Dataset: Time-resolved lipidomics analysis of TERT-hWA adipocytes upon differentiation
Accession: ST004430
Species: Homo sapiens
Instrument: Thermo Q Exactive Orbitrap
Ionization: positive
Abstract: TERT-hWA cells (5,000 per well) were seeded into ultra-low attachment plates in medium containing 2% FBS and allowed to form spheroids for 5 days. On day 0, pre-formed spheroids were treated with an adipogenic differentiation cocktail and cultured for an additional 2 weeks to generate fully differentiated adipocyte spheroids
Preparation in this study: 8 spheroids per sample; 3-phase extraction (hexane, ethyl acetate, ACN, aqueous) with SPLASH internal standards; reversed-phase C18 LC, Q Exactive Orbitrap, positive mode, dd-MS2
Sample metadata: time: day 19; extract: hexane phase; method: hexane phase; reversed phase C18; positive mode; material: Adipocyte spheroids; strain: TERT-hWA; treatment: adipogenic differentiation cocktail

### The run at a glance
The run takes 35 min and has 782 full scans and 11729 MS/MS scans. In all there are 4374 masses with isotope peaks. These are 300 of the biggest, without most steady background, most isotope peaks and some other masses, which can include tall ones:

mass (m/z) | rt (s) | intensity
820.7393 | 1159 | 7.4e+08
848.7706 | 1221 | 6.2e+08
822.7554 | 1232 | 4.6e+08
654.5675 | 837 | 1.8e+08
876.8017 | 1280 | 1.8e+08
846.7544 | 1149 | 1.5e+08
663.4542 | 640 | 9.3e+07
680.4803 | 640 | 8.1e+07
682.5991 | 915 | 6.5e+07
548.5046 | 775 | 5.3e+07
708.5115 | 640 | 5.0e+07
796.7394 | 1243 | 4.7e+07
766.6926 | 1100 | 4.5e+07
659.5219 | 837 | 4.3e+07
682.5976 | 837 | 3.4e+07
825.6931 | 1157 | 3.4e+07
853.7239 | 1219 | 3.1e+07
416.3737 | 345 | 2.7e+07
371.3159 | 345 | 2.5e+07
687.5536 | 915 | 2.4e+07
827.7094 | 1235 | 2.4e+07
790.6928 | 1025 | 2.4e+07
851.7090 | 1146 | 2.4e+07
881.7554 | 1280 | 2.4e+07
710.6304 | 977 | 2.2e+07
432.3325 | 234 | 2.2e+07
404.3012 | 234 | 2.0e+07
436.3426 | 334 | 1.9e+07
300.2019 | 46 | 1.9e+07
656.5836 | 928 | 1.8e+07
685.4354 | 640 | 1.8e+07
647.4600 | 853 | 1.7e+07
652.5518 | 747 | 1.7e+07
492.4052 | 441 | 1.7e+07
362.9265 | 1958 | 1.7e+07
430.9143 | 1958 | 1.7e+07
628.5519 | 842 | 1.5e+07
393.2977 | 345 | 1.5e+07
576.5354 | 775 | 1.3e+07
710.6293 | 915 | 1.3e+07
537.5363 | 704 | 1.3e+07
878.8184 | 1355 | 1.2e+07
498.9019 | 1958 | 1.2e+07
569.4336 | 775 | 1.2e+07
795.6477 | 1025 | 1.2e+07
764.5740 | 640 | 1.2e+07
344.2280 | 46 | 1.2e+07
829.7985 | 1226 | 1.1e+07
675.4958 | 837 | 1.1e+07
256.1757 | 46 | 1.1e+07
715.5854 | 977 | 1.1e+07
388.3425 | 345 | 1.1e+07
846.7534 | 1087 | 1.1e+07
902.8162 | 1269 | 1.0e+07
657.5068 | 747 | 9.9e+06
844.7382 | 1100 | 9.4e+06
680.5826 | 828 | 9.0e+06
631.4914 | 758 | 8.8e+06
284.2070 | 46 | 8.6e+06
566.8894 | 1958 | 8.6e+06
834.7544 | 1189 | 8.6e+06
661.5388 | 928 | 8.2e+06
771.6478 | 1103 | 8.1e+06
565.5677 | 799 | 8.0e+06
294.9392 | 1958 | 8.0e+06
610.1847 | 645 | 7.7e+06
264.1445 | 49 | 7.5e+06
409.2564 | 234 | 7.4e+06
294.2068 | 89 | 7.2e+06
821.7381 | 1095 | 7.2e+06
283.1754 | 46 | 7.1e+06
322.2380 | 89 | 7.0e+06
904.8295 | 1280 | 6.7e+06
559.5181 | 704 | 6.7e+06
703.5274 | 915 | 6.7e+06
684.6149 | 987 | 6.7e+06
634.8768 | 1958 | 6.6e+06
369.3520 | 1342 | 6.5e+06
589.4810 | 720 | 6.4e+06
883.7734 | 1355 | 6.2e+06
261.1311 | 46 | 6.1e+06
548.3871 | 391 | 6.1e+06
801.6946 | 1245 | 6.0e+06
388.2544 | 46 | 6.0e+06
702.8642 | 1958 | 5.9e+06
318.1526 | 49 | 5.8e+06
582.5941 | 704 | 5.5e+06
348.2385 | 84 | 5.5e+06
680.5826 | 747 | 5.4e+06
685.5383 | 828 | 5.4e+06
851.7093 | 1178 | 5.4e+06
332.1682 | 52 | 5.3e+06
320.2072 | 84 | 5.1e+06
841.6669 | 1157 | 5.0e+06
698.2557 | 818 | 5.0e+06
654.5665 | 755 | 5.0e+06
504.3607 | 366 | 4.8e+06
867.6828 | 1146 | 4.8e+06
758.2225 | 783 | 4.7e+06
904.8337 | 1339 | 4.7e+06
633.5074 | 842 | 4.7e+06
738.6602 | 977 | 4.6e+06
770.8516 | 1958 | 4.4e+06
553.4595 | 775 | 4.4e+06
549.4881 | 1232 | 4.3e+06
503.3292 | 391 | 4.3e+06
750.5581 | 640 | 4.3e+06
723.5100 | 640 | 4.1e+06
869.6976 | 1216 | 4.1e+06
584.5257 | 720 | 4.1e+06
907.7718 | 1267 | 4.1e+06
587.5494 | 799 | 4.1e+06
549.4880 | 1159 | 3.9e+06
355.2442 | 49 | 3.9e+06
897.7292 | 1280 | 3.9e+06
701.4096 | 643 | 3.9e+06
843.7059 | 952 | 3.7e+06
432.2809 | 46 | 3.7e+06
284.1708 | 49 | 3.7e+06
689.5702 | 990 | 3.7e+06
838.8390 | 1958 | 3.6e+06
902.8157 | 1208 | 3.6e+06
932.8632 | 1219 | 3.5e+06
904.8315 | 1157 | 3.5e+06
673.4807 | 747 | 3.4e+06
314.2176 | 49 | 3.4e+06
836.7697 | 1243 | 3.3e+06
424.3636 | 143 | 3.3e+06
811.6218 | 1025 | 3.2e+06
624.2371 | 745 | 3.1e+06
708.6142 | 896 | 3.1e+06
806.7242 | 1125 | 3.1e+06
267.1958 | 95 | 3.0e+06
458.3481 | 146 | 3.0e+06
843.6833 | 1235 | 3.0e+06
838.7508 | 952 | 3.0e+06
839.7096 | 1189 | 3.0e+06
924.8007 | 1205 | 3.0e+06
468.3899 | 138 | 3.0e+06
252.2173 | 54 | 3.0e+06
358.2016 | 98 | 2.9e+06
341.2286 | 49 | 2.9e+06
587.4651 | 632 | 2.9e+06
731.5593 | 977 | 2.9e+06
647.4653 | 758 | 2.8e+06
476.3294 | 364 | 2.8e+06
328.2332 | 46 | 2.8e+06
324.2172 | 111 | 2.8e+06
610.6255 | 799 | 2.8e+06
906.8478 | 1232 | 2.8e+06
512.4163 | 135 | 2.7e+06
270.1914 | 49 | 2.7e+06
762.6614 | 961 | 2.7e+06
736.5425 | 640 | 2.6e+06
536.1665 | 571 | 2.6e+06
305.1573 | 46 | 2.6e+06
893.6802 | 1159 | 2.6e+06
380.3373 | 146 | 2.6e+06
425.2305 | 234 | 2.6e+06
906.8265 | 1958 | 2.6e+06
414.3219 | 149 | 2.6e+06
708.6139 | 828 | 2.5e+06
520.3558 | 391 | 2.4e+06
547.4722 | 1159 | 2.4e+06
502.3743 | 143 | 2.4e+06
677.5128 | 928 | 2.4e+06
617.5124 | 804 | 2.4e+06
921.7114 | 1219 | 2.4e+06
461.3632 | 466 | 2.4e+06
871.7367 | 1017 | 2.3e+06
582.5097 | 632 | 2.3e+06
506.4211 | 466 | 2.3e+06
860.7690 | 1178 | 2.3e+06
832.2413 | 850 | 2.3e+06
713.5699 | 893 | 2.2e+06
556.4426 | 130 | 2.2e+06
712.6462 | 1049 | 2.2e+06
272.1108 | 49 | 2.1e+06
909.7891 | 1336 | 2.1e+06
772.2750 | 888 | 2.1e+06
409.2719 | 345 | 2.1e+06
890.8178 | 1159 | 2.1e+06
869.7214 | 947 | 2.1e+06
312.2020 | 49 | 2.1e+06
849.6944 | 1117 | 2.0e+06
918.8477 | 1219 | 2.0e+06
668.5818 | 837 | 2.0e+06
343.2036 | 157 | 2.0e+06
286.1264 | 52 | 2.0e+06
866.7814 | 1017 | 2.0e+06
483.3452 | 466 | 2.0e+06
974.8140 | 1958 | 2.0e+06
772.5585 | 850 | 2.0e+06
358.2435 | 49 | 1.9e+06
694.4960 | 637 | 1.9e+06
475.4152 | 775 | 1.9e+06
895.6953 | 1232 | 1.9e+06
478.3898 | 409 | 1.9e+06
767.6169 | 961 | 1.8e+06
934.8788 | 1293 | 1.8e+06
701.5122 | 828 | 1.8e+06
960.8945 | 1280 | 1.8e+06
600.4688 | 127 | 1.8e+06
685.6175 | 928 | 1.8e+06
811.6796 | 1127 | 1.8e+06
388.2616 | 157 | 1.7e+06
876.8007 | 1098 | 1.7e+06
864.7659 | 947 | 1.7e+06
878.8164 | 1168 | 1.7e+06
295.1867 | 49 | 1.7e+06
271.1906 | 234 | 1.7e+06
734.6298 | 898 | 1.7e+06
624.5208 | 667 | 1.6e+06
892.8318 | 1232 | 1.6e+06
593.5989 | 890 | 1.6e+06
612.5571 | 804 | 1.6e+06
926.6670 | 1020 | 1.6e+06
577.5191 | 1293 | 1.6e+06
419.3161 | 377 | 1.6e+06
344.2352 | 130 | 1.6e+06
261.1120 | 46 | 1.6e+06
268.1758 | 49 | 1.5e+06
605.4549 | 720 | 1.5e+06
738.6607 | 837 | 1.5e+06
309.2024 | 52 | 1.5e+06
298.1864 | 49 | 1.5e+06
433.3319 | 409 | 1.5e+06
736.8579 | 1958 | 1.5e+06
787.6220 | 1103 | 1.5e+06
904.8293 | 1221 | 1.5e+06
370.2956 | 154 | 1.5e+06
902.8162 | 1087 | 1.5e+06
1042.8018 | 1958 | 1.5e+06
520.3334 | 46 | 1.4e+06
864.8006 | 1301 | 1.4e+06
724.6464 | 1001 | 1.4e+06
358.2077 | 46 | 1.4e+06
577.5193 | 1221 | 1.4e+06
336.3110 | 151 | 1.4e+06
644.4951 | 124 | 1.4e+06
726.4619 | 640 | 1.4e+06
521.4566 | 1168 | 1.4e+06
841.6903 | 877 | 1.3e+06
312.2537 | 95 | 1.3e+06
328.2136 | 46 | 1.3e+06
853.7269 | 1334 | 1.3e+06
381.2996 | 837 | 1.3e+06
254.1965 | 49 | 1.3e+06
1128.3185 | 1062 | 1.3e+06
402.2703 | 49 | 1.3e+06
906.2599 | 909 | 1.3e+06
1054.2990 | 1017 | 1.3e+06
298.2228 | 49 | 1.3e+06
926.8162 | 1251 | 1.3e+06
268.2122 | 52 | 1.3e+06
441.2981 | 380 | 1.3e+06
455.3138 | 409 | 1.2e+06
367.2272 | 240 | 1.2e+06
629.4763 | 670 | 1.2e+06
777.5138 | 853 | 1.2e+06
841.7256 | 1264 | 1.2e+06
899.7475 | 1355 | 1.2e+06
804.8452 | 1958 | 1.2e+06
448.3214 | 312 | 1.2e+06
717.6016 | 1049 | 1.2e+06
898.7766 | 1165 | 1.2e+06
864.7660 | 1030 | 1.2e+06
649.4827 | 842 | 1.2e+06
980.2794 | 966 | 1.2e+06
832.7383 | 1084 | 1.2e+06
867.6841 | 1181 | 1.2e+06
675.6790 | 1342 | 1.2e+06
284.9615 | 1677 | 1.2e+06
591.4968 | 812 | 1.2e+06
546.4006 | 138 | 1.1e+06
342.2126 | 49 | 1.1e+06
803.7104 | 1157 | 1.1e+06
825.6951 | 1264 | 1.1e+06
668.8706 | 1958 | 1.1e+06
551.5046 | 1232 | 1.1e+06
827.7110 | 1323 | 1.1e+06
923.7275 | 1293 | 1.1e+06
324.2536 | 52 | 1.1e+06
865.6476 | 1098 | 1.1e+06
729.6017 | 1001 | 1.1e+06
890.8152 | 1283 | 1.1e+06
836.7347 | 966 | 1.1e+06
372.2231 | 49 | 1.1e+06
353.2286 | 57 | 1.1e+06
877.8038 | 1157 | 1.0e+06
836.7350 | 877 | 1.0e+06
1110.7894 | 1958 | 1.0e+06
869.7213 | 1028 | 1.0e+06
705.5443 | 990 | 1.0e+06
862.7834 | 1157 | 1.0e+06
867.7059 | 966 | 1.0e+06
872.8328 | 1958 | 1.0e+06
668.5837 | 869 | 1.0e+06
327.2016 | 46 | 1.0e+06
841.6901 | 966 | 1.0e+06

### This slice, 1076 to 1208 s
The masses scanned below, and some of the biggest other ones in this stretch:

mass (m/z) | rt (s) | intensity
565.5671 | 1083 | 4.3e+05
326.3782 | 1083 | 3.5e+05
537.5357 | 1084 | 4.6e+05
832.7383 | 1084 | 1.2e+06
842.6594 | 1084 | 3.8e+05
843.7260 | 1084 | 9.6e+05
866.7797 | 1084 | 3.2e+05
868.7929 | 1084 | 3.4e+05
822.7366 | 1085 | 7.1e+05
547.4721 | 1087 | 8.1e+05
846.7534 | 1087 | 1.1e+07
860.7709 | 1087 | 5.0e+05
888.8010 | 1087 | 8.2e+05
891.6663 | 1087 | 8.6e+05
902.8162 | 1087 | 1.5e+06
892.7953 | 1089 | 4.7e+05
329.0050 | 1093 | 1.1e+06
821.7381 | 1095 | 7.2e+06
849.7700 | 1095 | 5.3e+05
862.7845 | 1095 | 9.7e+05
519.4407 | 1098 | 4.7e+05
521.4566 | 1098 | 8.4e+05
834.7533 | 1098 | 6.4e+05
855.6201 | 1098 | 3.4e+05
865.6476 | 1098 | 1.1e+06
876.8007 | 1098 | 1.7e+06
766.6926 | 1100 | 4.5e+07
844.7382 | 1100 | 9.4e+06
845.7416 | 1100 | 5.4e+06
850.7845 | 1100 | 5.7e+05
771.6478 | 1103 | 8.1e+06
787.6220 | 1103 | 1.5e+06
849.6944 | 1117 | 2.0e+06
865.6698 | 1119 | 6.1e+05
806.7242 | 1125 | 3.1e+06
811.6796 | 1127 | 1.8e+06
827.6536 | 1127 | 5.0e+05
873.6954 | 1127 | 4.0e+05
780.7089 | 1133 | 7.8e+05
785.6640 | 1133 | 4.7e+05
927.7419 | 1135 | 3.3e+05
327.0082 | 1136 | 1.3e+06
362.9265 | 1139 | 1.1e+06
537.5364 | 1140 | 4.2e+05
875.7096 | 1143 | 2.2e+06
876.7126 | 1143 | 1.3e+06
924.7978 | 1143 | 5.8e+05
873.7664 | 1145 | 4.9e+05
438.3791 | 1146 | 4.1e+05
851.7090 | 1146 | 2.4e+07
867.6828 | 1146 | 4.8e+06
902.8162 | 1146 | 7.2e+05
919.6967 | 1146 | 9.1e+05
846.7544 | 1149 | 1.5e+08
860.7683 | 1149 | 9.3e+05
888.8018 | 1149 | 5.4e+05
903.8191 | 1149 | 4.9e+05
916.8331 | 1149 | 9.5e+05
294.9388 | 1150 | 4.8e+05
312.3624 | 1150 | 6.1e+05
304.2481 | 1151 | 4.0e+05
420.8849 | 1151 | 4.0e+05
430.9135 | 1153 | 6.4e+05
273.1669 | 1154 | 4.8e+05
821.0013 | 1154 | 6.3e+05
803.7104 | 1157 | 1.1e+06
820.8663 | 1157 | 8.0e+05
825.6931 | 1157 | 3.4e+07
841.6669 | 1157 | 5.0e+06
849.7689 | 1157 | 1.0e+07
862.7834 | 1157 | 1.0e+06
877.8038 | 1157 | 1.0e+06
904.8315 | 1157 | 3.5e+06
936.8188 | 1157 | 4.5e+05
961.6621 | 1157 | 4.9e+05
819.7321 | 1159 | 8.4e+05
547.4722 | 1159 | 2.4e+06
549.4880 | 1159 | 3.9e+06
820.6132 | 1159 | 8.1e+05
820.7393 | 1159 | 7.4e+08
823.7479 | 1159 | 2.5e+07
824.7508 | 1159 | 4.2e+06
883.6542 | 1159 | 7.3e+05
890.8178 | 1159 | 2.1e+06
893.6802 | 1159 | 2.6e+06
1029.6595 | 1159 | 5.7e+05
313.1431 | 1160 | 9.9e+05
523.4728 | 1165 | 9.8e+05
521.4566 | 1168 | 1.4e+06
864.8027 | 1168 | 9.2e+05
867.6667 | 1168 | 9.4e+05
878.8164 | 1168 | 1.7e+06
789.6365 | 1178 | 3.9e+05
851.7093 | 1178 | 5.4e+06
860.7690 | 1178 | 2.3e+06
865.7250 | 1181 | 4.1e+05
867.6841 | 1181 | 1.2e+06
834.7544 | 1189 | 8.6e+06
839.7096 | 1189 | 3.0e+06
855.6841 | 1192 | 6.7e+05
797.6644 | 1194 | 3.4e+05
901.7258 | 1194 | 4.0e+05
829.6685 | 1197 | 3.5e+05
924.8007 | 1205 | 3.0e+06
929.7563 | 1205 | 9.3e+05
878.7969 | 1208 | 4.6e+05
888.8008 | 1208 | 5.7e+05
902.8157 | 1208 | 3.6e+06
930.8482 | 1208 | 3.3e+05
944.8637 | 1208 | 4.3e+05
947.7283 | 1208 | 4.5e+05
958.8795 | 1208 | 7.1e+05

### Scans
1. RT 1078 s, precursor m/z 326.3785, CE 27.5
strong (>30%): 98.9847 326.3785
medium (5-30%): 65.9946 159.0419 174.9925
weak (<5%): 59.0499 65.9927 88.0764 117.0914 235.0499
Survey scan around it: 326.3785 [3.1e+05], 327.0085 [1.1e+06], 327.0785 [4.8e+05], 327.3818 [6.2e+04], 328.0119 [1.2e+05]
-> Best ion formula, uncertain: C22H48N+. Much of the strong signal is not assigned to this ion.

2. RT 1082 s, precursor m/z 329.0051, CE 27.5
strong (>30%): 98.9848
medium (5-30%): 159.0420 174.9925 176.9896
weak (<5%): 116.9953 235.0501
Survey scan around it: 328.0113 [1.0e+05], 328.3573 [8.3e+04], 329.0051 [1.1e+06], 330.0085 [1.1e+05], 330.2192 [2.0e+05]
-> Best ion formula, uncertain: C9H19Cl3O4P+. What was isolated is the M+2 isotope of that ion.

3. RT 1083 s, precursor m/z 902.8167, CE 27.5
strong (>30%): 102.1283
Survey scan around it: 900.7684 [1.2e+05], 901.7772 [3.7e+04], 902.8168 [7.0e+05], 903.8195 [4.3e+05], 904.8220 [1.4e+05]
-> Best ion formula, uncertain: C57H108NO6+. Estimated probability 0.56.

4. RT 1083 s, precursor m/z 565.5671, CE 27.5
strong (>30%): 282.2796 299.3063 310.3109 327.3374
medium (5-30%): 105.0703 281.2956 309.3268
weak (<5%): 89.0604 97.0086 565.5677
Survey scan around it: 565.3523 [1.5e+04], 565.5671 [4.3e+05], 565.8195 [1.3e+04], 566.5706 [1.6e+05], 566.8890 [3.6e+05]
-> Likely N-[2-(hexadecanoylamino)ethyl]octadecanamide, CCCCCCCCCCCCCCCCCC(=O)NCCNC(=O)CCCCCCCCCCCCCCC or a close isomer (C36H72N2O2, [M+H]+). Estimated probability 0.72.
Annotated peaks:
  105.0703 C8H9+
  281.2956 C18H37N2+
  282.2796 C18H36NO+
  299.3063 C18H39N2O+
  309.3268 C20H41N2+
  310.3109 C20H40NO+
  327.3374 C20H43N2O+
  565.5677 C36H73N2O2+ (precursor)

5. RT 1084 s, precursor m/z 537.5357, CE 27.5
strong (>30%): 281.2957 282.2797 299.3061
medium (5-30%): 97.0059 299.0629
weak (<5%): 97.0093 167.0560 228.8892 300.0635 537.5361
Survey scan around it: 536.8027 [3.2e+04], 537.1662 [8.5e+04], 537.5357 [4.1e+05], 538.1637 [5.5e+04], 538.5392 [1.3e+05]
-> Likely formula C34H68N2O2 ([M+H]+, ion C34H69N2O2+). This spectrum alone may not be enough to confirm it. Estimated probability 0.70.
Chance of each structure for C34H68N2O2 [M+H]+:
  48% N-[2-(hexadecanoylamino)ethyl]hexadecanamide, CCCCCCCCCCCCCCCC(=O)NCCNC(=O)CCCCCCCCCCCCCCC
  52% other
Annotated peaks:
  281.2957 C18H37N2+
  282.2797 C18H36NO+
  299.3061 C18H39N2O+
  537.5361 C34H69N2O2+ (precursor)

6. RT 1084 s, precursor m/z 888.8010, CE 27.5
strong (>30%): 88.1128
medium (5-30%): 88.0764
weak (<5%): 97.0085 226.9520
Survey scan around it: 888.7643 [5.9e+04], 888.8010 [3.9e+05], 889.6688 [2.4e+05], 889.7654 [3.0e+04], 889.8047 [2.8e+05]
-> Small ions: 88.1128 C5H14N+, 88.0764 C4H10NO+.

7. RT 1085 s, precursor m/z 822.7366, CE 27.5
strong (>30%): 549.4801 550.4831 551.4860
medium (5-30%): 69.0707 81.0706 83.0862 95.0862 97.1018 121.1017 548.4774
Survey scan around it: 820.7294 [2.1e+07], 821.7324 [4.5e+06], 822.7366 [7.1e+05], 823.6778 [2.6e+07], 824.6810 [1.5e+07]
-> Small ions: 121.1017 C9H13+, 97.1018 C7H13+, 95.0862 C7H11+, 83.0862 C6H11+, 81.0706 C6H9+, 69.0707 C5H9+.

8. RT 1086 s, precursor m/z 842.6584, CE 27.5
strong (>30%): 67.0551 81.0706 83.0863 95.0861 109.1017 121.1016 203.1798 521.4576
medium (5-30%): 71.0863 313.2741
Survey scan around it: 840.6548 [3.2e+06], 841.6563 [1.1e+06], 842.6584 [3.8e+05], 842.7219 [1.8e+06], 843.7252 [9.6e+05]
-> Small ions: 121.1016 C9H13+, 109.1017 C8H13+, 95.0861 C7H11+, 83.0863 C6H11+, 81.0706 C6H9+, 71.0863 C5H11+, 67.0551 C5H7+. The spectrum may be mixed.

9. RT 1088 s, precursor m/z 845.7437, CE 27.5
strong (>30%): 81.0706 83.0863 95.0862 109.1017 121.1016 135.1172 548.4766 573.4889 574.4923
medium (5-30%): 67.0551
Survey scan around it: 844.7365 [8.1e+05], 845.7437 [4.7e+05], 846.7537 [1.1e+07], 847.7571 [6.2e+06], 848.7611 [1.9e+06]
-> Composition C53H98NO6+; not identified further. What was isolated is the M+1 isotope of that ion. Estimated probability 0.98.

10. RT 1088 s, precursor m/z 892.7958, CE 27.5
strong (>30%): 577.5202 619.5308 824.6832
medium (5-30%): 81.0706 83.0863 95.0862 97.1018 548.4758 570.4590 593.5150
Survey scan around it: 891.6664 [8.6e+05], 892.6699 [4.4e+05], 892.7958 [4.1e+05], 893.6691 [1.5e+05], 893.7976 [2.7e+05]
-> Composition C55H106NO7+; not identified further. This scan alone may not settle the call. Estimated probability 0.92. The spectrum may be mixed.
Annotated peaks:
  81.0706 C6H9+
  83.0863 C6H11+
  95.0862 C7H11+
  97.1018 C7H13+
  577.5202 C37H69O4+
  593.5150 C37H69O5+
  619.5308 C39H71O5+

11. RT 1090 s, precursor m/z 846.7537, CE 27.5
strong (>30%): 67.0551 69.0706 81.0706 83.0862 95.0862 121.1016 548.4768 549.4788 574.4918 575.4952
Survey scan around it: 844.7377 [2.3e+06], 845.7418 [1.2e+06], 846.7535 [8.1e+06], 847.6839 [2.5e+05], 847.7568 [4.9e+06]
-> Composition C53H100NO6+; not identified further. Estimated probability 0.91.
Annotated peaks:
  67.0551 C5H7+
  69.0706 C5H9+
  81.0706 C6H9+
  83.0862 C6H11+
  95.0862 C7H11+
  121.1016 C9H13+
  549.4788 C34H63NO4+•
  575.4952 C36H65NO4+•

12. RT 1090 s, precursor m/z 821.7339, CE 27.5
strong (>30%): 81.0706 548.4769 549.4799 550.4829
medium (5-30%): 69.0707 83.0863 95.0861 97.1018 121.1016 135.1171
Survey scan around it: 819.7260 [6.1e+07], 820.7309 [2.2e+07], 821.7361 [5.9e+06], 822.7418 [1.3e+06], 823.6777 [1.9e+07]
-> Composition C50H97N2O6+; not identified further. Another ion of the same compound would help confirm this. Estimated probability 0.96.
Annotated peaks:
  69.0707 C5H9+
  81.0706 C6H9+
  83.0863 C6H11+
  95.0861 C7H11+
  97.1018 C7H13+
  121.1016 C9H13+
  135.1171 C10H15+

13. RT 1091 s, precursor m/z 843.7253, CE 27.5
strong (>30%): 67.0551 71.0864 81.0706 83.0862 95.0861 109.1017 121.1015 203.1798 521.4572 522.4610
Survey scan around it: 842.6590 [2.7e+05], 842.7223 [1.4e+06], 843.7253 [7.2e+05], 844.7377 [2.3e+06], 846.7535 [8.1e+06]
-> Best ion formula, uncertain: C53H96NO6+. What was isolated is the M+1 isotope of that ion. Estimated probability 0.76.

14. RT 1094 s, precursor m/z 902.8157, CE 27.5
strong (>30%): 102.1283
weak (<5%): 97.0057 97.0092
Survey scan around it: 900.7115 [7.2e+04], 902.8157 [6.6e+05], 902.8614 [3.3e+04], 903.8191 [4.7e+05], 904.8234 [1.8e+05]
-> Best ion formula, uncertain: C57H108NO6+. Estimated probability 0.56.

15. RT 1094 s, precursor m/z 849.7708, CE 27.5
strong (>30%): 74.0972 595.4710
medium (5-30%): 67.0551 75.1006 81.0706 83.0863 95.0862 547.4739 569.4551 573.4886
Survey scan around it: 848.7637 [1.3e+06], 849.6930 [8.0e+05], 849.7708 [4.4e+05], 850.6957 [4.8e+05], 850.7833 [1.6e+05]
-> Small ions: 95.0862 C7H11+, 83.0863 C6H11+, 81.0706 C6H9+, 74.0972 C4H12N+, 67.0551 C5H7+. The spectrum may be mixed.

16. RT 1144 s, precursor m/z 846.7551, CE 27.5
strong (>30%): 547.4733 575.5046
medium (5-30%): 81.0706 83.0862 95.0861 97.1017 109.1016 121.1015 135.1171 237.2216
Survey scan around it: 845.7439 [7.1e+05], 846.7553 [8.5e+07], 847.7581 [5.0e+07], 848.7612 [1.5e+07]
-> triacylglycerol; TG 50:3; C53H96O6; [M+NH4]+. Sum composition; the individual chains are not resolved.
Annotated peaks:
  81.0706 C6H9+
  83.0862 C6H11+
  95.0861 C7H11+
  97.1017 C7H13+
  109.1016 C8H13+
  121.1015 C9H13+
  135.1171 C10H15+
  237.2216 C16H29O+
  547.4733 C35H63O4+
  575.5046 C37H67O4+

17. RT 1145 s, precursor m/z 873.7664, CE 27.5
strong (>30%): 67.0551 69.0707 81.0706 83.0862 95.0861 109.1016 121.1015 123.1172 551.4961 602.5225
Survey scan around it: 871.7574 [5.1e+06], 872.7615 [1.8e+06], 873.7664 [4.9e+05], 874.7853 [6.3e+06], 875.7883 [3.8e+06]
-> Composition C54H101N2O6+; not identified further. Another ion of the same compound would help confirm this. Estimated probability 0.91.
Annotated peaks:
  67.0551 C5H7+
  69.0707 C5H9+
  81.0706 C6H9+
  83.0862 C6H11+
  95.0861 C7H11+
  109.1016 C8H13+
  121.1015 C9H13+
  123.1172 C9H15+

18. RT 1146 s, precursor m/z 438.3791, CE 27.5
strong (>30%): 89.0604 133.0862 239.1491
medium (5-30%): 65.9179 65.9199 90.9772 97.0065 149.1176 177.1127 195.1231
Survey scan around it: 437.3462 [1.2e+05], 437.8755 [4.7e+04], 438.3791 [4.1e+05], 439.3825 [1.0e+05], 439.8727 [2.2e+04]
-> Likely formula C23H48O6 ([M+NH4]+, ion C23H52NO6+). Estimated probability 0.86.
Chance of each structure for C23H48O6 [M+NH4]+:
  13% 2-[2-[2-[2-(2-tridecoxyethoxy)ethoxy]ethoxy]ethoxy]ethanol, CCCCCCCCCCCCCOCCOCCOCCOCCOCCO
  8% CCCCCCCCCCCC(C)OCCOCCOCCOCCOCCO (in silico)
  3% CCCCCCCC(CCCCC)OCCOCCOCCOCCOCCO
  76% other
Annotated peaks:
  149.1176 C7H17O3+
  195.1231 C8H19O5+
  239.1491 C10H23O6+

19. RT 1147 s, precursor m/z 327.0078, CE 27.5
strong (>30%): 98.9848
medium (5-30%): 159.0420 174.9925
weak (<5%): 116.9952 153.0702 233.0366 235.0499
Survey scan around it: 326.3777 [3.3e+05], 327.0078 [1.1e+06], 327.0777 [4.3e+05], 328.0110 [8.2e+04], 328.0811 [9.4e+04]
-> Best ion formula, uncertain: C9H19Cl3O4P+.

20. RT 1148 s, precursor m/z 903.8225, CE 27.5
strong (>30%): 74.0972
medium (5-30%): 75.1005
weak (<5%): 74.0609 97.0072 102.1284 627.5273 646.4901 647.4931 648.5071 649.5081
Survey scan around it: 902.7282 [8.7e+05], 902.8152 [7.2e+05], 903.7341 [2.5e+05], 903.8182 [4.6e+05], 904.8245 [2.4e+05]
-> Best ion formula, uncertain: C57H108NO6+. What was isolated is the M+1 isotope of that ion. Estimated probability 0.76.

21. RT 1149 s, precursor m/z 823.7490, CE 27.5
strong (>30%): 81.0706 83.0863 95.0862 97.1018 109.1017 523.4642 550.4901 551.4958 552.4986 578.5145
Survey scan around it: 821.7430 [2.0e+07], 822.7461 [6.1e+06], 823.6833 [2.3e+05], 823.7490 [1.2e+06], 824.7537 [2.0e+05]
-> Composition C50H99N2O6+; not identified further. Another ion of the same compound would help confirm this.

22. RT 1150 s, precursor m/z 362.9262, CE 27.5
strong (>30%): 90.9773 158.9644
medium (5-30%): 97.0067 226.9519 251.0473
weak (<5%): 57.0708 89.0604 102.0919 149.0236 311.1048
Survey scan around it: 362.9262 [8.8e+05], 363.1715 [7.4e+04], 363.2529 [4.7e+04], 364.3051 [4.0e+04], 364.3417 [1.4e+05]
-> Reads as salt cluster ion. Estimated probability 0.94.

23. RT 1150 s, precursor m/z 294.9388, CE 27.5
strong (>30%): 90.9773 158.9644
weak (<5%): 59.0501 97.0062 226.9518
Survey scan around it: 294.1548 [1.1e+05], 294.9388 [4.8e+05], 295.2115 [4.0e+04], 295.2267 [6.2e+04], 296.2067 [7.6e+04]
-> Reads as salt cluster ion. Estimated probability 0.80.

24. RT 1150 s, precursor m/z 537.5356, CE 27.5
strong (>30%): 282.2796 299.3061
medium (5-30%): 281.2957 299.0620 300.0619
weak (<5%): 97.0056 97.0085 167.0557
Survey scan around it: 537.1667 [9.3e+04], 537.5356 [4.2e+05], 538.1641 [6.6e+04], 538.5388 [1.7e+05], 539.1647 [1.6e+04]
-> Likely N-[2-(hexadecanoylamino)ethyl]hexadecanamide, CCCCCCCCCCCCCCCC(=O)NCCNC(=O)CCCCCCCCCCCCCCC or a close isomer (C34H68N2O2, [M+H]+). Estimated probability 0.73.
Annotated peaks:
  281.2957 C18H37N2+
  282.2796 C18H36NO+
  299.3061 C18H39N2O+

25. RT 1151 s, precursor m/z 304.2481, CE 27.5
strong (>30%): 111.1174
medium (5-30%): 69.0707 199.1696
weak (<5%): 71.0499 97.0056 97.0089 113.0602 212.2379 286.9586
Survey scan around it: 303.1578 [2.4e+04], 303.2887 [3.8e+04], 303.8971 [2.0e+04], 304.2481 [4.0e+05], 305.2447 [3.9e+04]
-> [M+NH4]+ of C16H30O4, probably 2,2,4-Trimethyl-1,3-pentadienol diisobutyrate, CC(C)C(=O)OCC(C)(C)C(OC(=O)C(C)C)C(C)C. Estimated probability 0.87.
Chance of each structure for C16H30O4 [M+NH4]+:
  87% 2,2,4-Trimethyl-1,3-pentadienol diisobutyrate, CC(C)C(=O)OCC(C)(C)C(OC(=O)C(C)C)C(C)C
  4% (3-butanoyloxy-2,2,4-trimethylpentyl) butanoate, CCCC(=O)OCC(C)(C)C(OC(=O)CCC)C(C)C
  9% other
Annotated peaks:
  69.0707 C5H9+
  111.1174 C8H15+
  199.1696 C12H23O2+

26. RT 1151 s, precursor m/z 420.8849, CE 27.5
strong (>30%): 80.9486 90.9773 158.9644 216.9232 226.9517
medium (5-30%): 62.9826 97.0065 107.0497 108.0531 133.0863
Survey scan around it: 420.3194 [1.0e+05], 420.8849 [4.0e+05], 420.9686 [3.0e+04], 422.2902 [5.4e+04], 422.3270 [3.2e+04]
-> Reads as inorganic or metal-containing ion. Estimated probability 0.80.

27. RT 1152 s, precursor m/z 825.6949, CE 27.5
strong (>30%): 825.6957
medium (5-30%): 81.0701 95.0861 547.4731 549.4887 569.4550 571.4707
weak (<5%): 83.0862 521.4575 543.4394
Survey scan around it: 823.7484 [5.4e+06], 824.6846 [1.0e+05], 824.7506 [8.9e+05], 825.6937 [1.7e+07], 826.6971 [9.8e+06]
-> Best ion formula, uncertain: C51H94NaO6+.
Annotated peaks:
  81.0701 C6H9+
  83.0862 C6H11+
  95.0861 C7H11+
  543.4394 C33H60NaO4+
  569.4550 C35H62NaO4+
  571.4707 C35H64NaO4+
  825.6957 C51H94NaO6+ (precursor)

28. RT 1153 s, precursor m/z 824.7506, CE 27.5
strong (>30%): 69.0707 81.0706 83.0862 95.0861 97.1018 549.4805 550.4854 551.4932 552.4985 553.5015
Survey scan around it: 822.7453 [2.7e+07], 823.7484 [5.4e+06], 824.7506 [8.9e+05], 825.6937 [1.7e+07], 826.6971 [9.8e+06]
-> Small ions: 97.1018 C7H13+, 95.0861 C7H11+, 83.0862 C6H11+, 81.0706 C6H9+, 69.0707 C5H9+.

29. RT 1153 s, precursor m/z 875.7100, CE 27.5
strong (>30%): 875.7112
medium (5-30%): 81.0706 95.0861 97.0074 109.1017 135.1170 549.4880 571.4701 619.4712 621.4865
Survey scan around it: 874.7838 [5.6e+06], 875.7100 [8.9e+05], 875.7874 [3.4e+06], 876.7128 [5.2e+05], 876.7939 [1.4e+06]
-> Likely formula C55H96O6 ([M+Na]+, ion C55H96NaO6+). This scan alone may not settle the call. Estimated probability 0.83. The spectrum may be mixed.
Annotated peaks:
  81.0706 C6H9+
  95.0861 C7H11+
  109.1017 C8H13+
  135.1170 C10H15+
  571.4701 C35H64NaO4+
  619.4712 C39H64NaO4+
  621.4865 C39H66NaO4+
  875.7112 C55H96NaO6+ (precursor)

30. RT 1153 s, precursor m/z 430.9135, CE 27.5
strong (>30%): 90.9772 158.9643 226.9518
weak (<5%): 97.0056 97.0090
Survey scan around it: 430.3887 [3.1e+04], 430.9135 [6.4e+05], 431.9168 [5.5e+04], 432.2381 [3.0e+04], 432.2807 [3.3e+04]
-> Reads as salt cluster ion. Estimated probability 0.84.

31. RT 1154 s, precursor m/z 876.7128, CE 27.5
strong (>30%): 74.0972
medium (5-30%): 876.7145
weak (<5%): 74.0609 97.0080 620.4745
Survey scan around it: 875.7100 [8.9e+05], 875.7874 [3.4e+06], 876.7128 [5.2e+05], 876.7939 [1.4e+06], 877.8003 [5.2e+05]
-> Best ion formula, uncertain: C55H96NaO6+. What was isolated is the M+1 isotope of that ion. The spectrum may be mixed.

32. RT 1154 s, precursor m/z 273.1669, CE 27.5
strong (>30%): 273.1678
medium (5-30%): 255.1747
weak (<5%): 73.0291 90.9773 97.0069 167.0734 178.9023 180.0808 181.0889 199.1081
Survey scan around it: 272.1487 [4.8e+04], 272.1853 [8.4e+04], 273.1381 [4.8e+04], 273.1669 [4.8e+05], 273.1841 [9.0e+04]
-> Composition C12H26NaO5+; not identified further. Another ion of the same compound would help confirm this.

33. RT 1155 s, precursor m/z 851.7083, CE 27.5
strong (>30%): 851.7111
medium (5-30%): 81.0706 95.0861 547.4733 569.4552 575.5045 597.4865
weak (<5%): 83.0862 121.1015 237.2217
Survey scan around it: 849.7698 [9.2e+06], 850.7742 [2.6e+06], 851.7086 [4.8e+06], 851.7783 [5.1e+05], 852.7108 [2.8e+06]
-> Comes out with scan 16, and together they fit one molecule, C53H96O6, as [M+NH4]+ there and [M+Na]+ here. So this ion is probably C53H96NaO6+.
Annotated peaks:
  81.0706 C6H9+
  83.0862 C6H11+
  95.0861 C7H11+
  121.1015 C9H13+
  237.2217 C16H29O+
  569.4552 C35H62NaO4+
  597.4865 C37H66NaO4+
  851.7111 C53H96NaO6+ (precursor)

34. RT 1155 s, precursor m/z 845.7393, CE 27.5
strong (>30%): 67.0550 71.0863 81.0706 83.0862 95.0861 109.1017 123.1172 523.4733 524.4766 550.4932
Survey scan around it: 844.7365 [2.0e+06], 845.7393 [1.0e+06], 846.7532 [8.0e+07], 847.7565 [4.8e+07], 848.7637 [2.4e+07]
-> Best ion formula, uncertain: C53H98NO6+.

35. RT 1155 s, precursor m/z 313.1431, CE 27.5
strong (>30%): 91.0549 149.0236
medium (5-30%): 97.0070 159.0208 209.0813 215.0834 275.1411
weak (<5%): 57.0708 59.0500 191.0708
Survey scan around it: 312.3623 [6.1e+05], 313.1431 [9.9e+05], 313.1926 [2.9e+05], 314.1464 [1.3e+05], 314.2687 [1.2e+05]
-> Likely Benzyl butyl phthalate, CCCCOC(=O)c1ccccc1C(=O)OCc1ccccc1 or a close isomer (C19H20O4, [M+H]+). Estimated probability 0.83.
Annotated peaks:
  91.0549 C7H7+
  149.0236 C8H5O3+
  191.0708 C11H11O3+
  209.0813 C11H13O4+

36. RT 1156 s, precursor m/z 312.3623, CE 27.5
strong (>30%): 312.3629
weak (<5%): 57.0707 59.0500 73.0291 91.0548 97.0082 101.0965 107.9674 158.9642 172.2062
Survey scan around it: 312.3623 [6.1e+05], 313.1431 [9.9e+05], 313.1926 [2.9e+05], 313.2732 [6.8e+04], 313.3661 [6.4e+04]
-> Best ion formula, uncertain: C21H46N+. This scan alone may not settle the call.

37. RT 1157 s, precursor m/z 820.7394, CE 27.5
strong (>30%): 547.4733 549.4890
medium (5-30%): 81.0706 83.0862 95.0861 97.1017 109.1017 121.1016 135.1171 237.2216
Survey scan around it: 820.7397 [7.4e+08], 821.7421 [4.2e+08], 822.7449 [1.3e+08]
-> Appears at about the same time as scan 27, and the two masses fit one molecule, C51H94O6, as [M+Na]+ there and [M+NH4]+ here. triacylglycerol; TG 48:2; C51H94O6; [M+NH4]+. Sum composition; the individual chains are not resolved.
Annotated peaks:
  81.0706 C6H9+
  83.0862 C6H11+
  95.0861 C7H11+
  97.1017 C7H13+
  109.1017 C8H13+
  121.1016 C9H13+
  135.1171 C10H15+
  237.2216 C16H29O+
  547.4733 C35H63O4+
  549.4890 C35H65O4+

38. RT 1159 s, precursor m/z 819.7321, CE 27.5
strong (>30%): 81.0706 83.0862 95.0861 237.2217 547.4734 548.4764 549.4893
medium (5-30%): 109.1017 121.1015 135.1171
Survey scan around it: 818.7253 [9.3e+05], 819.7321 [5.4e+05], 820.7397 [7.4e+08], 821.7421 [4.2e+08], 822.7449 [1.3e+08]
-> Small ions: 135.1171 C10H15+, 121.1015 C9H13+, 109.1017 C8H13+, 95.0861 C7H11+, 83.0862 C6H11+, 81.0706 C6H9+.

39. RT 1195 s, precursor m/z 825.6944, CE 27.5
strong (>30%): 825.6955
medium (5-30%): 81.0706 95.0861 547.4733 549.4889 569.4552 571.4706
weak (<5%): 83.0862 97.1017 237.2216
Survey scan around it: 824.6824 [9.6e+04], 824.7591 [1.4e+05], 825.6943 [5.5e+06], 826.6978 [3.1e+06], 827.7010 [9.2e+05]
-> This mass peaks at the same time as that of scan 37, and together they fit one molecule, C51H94O6, as [M+NH4]+ there and [M+Na]+ here. That would make the ion C51H94NaO6+.
Annotated peaks:
  81.0706 C6H9+
  83.0862 C6H11+
  95.0861 C7H11+
  97.1017 C7H13+
  237.2216 C16H29O+
  569.4552 C35H62NaO4+
  571.4706 C35H64NaO4+
  825.6955 C51H94NaO6+ (precursor)

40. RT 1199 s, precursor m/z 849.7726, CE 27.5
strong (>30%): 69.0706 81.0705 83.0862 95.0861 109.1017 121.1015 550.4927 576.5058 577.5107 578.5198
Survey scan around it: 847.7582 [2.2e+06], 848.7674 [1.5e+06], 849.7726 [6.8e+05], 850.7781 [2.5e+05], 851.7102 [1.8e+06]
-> Best ion formula, uncertain: C53H102NO6+. What was isolated is the M+1 isotope of that ion. Estimated probability 0.82.

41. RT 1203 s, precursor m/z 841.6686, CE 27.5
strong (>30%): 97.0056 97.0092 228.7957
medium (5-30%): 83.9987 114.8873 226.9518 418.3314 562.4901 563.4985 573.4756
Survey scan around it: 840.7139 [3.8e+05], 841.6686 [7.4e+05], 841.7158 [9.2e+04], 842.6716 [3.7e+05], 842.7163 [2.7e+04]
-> This mass peaks at the same time as that of scan 37, and the two masses fit one molecule, C51H94O6, as [M+NH4]+ there and [M+K]+ here. That would make the ion C51H94KO6+.

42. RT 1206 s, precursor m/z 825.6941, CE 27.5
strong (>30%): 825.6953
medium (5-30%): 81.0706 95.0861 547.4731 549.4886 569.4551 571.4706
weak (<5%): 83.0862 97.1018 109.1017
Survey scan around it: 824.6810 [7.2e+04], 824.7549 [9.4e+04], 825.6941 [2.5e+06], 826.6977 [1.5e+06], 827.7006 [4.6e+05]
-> This mass peaks at the same time as that of scan 37, and together they fit one molecule, C51H94O6, as [M+NH4]+ there and [M+Na]+ here. So this ion is probably C51H94NaO6+.
Annotated peaks:
  81.0706 C6H9+
  83.0862 C6H11+
  95.0861 C7H11+
  97.1018 C7H13+
  109.1017 C8H13+
  569.4551 C35H62NaO4+
  571.4706 C35H64NaO4+
  825.6953 C51H94NaO6+ (precursor)

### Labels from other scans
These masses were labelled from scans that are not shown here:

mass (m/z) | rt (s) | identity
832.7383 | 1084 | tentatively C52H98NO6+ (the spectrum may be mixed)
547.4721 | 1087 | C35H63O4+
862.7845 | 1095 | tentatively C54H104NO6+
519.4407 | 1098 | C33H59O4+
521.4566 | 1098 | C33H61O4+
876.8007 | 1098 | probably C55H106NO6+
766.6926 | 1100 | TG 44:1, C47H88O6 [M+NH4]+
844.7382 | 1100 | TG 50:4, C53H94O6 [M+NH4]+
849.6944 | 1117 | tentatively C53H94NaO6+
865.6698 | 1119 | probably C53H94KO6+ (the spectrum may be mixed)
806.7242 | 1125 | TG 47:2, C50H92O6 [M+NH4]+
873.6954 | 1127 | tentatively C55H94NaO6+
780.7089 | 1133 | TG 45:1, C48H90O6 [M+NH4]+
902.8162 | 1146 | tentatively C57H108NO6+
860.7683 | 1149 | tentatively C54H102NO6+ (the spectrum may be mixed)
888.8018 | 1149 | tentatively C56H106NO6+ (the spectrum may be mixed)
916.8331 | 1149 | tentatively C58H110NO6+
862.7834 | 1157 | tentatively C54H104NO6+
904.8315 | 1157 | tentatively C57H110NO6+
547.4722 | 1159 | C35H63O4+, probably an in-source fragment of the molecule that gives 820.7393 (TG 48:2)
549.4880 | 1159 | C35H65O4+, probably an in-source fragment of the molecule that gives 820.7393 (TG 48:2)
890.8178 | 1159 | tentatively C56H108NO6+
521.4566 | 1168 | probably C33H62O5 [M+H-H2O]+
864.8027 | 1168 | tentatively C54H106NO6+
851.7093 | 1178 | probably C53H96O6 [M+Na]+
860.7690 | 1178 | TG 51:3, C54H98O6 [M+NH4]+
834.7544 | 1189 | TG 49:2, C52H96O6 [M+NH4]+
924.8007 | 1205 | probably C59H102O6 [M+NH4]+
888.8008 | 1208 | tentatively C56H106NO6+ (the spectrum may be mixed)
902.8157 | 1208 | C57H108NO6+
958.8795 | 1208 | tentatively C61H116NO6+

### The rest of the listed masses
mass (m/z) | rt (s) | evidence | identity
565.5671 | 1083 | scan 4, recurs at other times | likely N-[2-(hexadecanoylamino)ethyl]octadecanamide or an isomer, C36H72N2O2 [M+H]+, usually a lab contaminant (perhaps background, or a peak's tail)
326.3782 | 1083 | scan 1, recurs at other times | tentatively C22H48N+ (the spectrum may be mixed) (perhaps background, or a peak's tail)
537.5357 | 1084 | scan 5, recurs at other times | probably C34H68N2O2 [M+H]+ (perhaps background, or a peak's tail)
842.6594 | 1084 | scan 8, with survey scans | probably an isotope peak of 839.6516
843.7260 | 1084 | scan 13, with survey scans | probably an isotope peak of 842.7227
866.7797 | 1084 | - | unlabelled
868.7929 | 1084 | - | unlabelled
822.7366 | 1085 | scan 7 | unlabelled
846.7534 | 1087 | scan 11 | C53H100NO6+
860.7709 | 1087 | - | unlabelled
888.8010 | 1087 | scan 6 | unlabelled
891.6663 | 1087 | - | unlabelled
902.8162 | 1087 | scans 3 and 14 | tentatively C57H108NO6+
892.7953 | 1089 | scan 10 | probably C55H106NO7+ (the spectrum may be mixed)
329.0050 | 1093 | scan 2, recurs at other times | perhaps an isotope peak of C9H19Cl3O4P+ (perhaps background, or a peak's tail)
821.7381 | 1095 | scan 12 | probably C50H97N2O6+
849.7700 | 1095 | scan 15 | unlabelled
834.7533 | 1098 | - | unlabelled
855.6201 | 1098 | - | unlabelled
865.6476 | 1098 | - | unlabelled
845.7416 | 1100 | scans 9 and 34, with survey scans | probably an isotope peak of 844.7382
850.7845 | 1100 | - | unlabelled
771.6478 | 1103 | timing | probably [M+Na]+ of the molecule that gives 766.6926 (TG 44:1)
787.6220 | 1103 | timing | probably [M+K]+ of the molecule that gives 766.6926 (TG 44:1)
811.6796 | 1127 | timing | probably [M+Na]+ of the molecule that gives 806.7242 (TG 47:2)
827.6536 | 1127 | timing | probably [M+K]+ of the molecule that gives 806.7242 (TG 47:2)
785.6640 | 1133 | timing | probably [M+Na]+ of the molecule that gives 780.7089 (TG 45:1)
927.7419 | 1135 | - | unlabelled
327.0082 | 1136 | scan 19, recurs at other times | tentatively C9H19Cl3O4P+ (perhaps background, or a peak's tail)
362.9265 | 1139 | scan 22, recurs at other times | probably a salt cluster ion (perhaps background, or a peak's tail)
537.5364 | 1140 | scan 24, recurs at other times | likely N-[2-(hexadecanoylamino)ethyl]hexadecanamide or an isomer, C34H68N2O2 [M+H]+, usually a lab contaminant (perhaps background, or a peak's tail)
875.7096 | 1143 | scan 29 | probably C55H96O6 [M+Na]+ (the spectrum may be mixed)
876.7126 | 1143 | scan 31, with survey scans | probably an isotope peak of 875.7096
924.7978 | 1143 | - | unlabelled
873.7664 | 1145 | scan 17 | probably C54H101N2O6+
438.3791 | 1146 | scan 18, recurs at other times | probably C23H48O6 [M+NH4]+ (perhaps background, or a peak's tail)
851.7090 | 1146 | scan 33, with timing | probably [M+Na]+ of the molecule that gives 846.7544 (TG 50:3)
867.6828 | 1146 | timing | probably [M+K]+ of the molecule that gives 846.7544 (TG 50:3)
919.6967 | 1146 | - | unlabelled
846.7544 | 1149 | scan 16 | TG 50:3, C53H96O6 [M+NH4]+
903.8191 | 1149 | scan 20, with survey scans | probably an isotope peak of 902.8162
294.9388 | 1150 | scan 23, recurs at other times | probably a salt cluster ion (perhaps background, or a peak's tail)
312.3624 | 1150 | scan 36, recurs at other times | tentatively C21H46N+ (perhaps background, or a peak's tail)
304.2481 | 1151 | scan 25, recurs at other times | likely 2,2,4-Trimethyl-1,3-pentadienol diisobutyrate, C16H30O4 [M+NH4]+, usually a lab contaminant (perhaps background, or a peak's tail)
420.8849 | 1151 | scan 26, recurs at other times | probably an inorganic or metal-containing ion (perhaps background, or a peak's tail)
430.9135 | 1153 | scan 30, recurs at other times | probably a salt cluster ion (perhaps background, or a peak's tail)
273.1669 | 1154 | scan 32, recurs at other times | probably C12H26NaO5+ (perhaps background, or a peak's tail)
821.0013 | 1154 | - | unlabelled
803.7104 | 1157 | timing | probably [M+H]+ of the molecule that gives 820.7393 (TG 48:2)
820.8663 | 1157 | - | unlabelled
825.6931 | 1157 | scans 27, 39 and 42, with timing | probably [M+Na]+ of the molecule that gives 820.7393 (TG 48:2)
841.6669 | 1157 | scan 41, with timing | probably [M+K]+ of the molecule that gives 820.7393 (TG 48:2)
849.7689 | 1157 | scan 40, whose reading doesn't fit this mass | unlabelled
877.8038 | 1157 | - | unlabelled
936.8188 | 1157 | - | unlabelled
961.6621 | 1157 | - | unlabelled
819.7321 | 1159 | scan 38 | unlabelled
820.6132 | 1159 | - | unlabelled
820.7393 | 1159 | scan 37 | TG 48:2, C51H94O6 [M+NH4]+
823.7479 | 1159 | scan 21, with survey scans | probably an isotope peak of 820.7393, and not the ion that its scan alone suggests
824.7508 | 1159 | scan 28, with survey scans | probably an isotope peak of 820.7393
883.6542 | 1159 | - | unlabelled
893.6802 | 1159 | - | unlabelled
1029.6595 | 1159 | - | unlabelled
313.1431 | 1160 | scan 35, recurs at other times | likely Benzyl butyl phthalate or an isomer, C19H20O4 [M+H]+, usually a lab contaminant (perhaps background, or a peak's tail)
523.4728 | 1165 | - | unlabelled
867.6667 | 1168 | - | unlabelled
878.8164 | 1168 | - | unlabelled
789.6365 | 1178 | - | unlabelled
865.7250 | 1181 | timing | probably [M+Na]+ of the molecule that gives 860.7690 (TG 51:3)
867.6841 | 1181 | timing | probably [M+K]+ of the molecule that gives 851.7093 (C53H96O6)
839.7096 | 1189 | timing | probably [M+Na]+ of the molecule that gives 834.7544 (TG 49:2)
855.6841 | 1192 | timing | probably [M+K]+ of the molecule that gives 834.7544 (TG 49:2)
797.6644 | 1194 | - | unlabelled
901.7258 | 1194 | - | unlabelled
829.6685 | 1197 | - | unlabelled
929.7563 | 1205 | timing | probably [M+Na]+ of the molecule that gives 924.8007 (C59H102O6)
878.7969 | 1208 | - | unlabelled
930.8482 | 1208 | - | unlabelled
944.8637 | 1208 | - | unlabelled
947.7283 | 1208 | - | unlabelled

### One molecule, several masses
- At 1100 s, 3 masses probably come from one molecule, TG 44:1 (C47H88O6): 766.6926 [M+NH4]+, 771.6478 [M+Na]+ and 787.6220 [M+K]+.
- At 1125 s, 3 masses probably come from one molecule, TG 47:2 (C50H92O6): 806.7242 [M+NH4]+, 811.6796 [M+Na]+ and 827.6536 [M+K]+.
- At 1133 s, 2 masses probably come from one molecule, TG 45:1 (C48H90O6): 780.7089 [M+NH4]+ and 785.6640 [M+Na]+.
- At 1149 s, 3 masses probably come from one molecule, TG 50:3 (C53H96O6): 846.7544 [M+NH4]+, 851.7090 [M+Na]+ and 867.6828 [M+K]+.
- At 1159 s, 6 masses probably come from one molecule, TG 48:2 (C51H94O6): 820.7393 [M+NH4]+, 803.7104 [M+H]+, 825.6931 [M+Na]+, 841.6669 [M+K]+, 547.4722 fragment and 549.4880 fragment.
- At 1178 s, 2 masses probably come from one molecule, TG 51:3 (C54H98O6): 860.7690 [M+NH4]+ and 865.7250 [M+Na]+.
- At 1178 s, 2 masses probably come from one molecule, C53H96O6: 851.7093 [M+Na]+ and 867.6841 [M+K]+.
- At 1189 s, 3 masses probably come from one molecule, TG 49:2 (C52H96O6): 834.7544 [M+NH4]+, 839.7096 [M+Na]+ and 855.6841 [M+K]+.
- At 1205 s, 2 masses probably come from one molecule, C59H102O6: 924.8007 [M+NH4]+ and 929.7563 [M+Na]+.